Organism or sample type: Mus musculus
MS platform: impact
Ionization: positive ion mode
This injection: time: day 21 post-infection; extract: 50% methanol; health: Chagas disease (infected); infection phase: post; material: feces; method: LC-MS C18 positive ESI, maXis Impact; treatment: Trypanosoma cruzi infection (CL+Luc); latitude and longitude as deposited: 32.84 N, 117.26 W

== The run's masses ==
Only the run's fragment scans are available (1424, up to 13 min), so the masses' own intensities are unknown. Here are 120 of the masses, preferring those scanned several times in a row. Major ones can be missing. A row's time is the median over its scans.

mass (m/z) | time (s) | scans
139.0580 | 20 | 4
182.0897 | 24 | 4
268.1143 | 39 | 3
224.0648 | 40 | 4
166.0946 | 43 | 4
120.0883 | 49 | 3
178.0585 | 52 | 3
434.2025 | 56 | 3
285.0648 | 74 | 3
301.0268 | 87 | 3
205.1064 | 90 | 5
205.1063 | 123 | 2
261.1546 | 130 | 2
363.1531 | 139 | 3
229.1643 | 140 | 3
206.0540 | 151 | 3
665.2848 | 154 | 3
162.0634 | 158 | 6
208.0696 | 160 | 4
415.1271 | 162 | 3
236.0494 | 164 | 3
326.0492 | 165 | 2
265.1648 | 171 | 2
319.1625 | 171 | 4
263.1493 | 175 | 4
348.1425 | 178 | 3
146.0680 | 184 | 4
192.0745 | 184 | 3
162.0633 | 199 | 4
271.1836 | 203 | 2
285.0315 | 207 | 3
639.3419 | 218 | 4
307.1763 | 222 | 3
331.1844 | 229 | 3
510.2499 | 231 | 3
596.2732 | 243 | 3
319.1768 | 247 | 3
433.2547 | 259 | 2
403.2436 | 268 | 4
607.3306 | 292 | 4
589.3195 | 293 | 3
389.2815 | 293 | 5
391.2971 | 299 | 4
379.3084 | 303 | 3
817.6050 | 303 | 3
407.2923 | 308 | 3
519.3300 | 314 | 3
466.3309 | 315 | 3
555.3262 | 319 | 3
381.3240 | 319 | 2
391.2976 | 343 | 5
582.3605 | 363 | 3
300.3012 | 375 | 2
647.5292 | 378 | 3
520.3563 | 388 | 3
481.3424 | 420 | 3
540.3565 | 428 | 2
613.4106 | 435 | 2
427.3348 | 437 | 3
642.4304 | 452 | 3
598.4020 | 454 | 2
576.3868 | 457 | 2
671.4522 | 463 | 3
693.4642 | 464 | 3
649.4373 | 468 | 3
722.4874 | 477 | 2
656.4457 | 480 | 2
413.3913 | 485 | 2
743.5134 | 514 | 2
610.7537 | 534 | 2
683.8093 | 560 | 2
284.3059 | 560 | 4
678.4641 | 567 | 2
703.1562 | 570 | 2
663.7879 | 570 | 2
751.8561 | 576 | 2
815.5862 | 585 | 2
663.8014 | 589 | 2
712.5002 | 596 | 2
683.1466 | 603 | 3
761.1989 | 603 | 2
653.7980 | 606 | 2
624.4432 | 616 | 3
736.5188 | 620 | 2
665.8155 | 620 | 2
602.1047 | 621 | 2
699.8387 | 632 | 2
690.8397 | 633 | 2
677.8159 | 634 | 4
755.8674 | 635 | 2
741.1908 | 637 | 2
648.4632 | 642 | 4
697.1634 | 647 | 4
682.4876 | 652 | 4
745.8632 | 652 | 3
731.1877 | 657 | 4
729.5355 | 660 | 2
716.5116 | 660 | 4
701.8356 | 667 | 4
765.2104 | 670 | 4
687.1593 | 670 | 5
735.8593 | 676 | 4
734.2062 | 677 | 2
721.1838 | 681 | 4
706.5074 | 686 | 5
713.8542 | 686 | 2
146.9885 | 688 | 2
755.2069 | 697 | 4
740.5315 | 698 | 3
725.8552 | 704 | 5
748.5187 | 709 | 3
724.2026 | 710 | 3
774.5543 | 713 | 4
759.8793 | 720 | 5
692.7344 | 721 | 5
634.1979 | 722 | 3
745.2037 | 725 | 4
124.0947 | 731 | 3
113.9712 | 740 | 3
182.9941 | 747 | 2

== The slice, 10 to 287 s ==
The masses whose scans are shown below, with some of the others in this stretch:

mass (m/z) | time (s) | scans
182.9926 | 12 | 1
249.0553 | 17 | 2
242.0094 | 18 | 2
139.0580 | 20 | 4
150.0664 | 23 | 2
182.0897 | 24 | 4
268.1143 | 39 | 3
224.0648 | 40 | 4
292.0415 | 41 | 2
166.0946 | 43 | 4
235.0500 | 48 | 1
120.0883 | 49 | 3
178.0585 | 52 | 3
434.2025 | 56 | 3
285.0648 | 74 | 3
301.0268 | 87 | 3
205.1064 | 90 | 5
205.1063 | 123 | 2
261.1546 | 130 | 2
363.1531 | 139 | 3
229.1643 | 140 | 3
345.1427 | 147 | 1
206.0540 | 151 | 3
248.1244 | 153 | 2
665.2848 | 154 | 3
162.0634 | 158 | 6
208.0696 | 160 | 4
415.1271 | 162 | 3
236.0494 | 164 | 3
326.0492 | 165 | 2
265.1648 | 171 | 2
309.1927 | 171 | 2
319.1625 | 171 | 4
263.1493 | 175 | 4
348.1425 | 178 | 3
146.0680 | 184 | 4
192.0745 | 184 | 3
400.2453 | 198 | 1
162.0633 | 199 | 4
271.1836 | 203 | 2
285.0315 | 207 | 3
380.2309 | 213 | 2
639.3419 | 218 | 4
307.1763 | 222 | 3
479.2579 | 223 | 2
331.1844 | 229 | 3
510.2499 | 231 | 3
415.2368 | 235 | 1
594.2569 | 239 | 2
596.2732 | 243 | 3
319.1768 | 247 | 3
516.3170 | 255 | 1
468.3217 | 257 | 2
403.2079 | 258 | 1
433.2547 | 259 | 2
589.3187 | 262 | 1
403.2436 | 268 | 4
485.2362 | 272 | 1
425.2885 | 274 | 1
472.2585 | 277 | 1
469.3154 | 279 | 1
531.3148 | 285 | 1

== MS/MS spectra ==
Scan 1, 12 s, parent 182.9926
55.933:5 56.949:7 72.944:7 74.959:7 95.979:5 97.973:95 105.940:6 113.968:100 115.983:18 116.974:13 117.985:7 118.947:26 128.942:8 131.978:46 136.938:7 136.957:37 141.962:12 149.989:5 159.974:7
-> Likely inorganic or metal-containing ion.

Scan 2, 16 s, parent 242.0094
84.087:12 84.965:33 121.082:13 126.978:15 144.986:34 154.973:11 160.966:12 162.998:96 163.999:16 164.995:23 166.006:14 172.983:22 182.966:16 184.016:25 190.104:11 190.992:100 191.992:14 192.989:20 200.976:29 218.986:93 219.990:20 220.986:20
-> Likely inorganic or metal-containing ion.

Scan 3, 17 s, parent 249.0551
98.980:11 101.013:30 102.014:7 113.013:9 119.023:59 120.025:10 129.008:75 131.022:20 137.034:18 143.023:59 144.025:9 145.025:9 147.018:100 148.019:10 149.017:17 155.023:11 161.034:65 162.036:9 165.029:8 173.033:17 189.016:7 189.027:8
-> Candidate ion formulas, none certain: C8H13N2O5S+ 0.28. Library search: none.

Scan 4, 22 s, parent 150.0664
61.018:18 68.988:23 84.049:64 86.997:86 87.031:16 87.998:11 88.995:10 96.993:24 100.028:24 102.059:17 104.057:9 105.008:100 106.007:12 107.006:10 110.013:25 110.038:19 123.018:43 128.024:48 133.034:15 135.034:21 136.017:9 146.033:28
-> Losses from the precursor: C2H7N to 105.008. No formula scored well. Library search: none.

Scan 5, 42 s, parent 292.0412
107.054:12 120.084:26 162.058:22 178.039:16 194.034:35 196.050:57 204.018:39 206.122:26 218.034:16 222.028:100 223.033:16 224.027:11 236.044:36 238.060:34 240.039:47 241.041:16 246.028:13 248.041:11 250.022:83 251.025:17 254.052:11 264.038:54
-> Likely metal adduct ion.

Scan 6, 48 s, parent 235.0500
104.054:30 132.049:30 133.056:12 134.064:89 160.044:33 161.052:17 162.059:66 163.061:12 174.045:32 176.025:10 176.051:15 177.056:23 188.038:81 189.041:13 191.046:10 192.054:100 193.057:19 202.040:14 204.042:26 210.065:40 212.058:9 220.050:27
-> No formula scored well. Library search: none.

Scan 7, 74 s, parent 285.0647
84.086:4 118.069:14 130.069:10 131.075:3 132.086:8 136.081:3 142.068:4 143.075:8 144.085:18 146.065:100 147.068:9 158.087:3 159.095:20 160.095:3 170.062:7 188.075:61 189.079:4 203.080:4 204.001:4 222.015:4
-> Ion formula probably C11H14N2O5P+. Some main peaks are unassigned, so the spectrum may be mixed.

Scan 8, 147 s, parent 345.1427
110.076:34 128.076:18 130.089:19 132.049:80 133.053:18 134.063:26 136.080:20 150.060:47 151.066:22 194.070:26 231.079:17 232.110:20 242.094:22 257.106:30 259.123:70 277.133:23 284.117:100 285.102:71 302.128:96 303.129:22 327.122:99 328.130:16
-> Ion formula probably C18H21N2O5+. A better scan would help confirm this.

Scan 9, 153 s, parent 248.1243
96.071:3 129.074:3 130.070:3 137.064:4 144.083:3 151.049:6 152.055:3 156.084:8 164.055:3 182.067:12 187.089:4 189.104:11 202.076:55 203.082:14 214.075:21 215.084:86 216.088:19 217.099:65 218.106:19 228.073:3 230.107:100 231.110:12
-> Likely metal adduct ion.

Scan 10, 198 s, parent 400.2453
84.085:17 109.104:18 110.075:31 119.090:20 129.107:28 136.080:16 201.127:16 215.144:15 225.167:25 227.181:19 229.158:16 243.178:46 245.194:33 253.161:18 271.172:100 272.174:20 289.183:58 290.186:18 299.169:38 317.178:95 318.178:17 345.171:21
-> No formula scored well. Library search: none.

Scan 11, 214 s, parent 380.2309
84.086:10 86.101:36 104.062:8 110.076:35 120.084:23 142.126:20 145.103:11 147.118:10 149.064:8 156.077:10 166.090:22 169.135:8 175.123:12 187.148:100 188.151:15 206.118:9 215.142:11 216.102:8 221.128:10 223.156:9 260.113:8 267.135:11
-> Small ions: 147.118 C11H15+, 145.103 C11H13+. No formula scored well. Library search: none.

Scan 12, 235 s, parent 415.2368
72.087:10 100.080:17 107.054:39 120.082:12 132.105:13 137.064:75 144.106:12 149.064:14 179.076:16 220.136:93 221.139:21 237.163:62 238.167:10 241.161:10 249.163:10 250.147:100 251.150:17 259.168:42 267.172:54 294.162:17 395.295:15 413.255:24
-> Small ions: 120.082 C8H10N+. No formula scored well. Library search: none.

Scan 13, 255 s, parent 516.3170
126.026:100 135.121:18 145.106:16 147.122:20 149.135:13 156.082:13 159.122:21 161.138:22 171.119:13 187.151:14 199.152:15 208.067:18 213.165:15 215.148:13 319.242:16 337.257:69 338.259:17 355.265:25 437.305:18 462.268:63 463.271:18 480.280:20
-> Small ions: 171.119 C13H15+, 156.082 C11H10N+. No formula scored well. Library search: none.

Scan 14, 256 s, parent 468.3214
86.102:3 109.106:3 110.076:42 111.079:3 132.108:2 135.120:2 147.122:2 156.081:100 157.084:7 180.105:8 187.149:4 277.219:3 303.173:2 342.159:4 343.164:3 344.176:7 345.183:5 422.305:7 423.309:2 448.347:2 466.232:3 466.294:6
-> [M+H]+ of C28H41N3O3; a weak lead is CCC=CCC=CCC=CCC=CCC=CCCCCCC(=O)NC(Cc1ncc[nH]1)C(=O)O or something close to it. A better scan would help confirm this.
Possible structures for C28H41N3O3 [M+H]+ (probability): CCC=CCC=CCC=CCC=CCC=CCCCCCC(=O)NC(Cc1ncc[nH]1)C(=O)O (0.18) | none of these (0.82)
Peak assignments: 156.081 = C11H10N+

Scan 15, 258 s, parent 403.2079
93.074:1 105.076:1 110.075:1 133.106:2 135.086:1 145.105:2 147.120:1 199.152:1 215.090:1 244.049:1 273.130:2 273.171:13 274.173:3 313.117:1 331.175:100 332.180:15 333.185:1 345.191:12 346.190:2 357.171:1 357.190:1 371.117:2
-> Ion formula probably C21H32NaO6+. Another ion of the same compound would help confirm this. Some main peaks are unassigned, so the spectrum may be mixed.

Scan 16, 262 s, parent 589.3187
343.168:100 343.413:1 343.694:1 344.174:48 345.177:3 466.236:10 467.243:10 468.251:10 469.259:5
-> Candidate ion formulas, none certain: C29H50O10P+ 0.18. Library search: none.

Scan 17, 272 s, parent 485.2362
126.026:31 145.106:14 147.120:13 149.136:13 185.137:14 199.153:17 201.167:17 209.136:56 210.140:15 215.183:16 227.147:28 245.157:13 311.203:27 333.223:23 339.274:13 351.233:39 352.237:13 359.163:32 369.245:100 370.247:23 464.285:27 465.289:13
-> Ion formula probably C24H38O8P+. A better scan would help confirm this. Some main peaks are unassigned, so the spectrum may be mixed.

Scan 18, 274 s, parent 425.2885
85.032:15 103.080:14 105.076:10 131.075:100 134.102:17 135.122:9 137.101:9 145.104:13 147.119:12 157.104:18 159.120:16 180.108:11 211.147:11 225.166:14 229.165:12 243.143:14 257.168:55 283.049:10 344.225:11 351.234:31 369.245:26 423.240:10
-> Ion formula probably C24H41O6+. A better scan would help confirm this. Some main peaks are unassigned, so the spectrum may be mixed.

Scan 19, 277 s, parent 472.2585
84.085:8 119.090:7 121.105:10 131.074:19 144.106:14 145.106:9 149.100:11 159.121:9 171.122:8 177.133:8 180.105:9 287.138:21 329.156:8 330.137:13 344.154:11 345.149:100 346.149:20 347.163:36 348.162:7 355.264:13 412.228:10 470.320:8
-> No formula scored well. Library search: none.

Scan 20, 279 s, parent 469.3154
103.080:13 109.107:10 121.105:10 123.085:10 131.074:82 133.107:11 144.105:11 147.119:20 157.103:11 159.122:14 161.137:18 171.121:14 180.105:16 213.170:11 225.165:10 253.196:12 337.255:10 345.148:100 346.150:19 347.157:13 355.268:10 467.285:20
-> Small ions: 157.103 C12H13+. No formula scored well. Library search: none.

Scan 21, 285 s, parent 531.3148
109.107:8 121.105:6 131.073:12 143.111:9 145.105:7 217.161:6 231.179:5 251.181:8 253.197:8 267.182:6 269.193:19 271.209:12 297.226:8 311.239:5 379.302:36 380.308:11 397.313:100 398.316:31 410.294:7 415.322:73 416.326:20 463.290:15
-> Ion formula probably C27H48O8P+. A better scan would help confirm this.

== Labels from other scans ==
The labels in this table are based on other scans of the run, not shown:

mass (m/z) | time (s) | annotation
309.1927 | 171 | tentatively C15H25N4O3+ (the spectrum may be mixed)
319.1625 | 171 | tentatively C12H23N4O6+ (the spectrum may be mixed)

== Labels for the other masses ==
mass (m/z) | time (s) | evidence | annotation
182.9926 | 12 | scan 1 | probably an inorganic or metal-containing ion
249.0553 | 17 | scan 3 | unknown
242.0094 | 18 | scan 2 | probably an inorganic or metal-containing ion
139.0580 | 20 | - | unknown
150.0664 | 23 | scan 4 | unknown
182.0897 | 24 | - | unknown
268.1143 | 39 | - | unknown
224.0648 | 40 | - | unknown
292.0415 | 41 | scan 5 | probably a metal adduct ion
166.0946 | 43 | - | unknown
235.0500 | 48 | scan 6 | unknown
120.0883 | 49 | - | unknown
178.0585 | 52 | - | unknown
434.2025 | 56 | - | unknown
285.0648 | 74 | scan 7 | tentatively C11H14N2O5P+ (the spectrum may be mixed)
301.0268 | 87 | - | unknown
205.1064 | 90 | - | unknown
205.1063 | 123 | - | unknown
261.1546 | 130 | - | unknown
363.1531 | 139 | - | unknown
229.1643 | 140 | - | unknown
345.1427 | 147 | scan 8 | tentatively C18H21N2O5+
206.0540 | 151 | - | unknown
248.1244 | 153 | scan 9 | probably a metal adduct ion
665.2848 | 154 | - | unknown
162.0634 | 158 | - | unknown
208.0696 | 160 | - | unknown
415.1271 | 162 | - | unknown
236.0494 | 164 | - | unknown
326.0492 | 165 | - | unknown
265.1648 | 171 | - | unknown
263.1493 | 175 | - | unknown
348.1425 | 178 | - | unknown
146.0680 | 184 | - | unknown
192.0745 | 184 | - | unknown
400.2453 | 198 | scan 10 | unknown
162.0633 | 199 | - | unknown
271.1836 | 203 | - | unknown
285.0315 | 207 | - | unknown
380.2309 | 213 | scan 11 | unknown
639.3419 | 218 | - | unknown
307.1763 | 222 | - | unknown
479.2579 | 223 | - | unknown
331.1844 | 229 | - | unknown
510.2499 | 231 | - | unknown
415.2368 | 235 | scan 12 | unknown
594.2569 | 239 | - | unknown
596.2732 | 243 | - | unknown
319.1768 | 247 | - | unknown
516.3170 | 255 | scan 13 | unknown
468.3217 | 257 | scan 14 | tentatively CCC=CCC=CCC=CCC=CCC=CCCCCCC(=O)NC(Cc1ncc[nH]1)C(=O)O or an isomer, C28H41N3O3 [M+H]+
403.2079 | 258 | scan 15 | tentatively C21H32NaO6+ (the spectrum may be mixed)
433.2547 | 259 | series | likely an ethoxylated polymer, one of a series 44.026 Da apart in neutral mass
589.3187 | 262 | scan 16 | unknown
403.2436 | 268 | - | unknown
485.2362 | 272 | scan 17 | tentatively C24H38O8P+ (the spectrum may be mixed)
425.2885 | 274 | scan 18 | tentatively C24H41O6+ (the spectrum may be mixed)
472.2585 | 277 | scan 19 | unknown
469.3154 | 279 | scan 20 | unknown
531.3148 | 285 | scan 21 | tentatively C27H48O8P+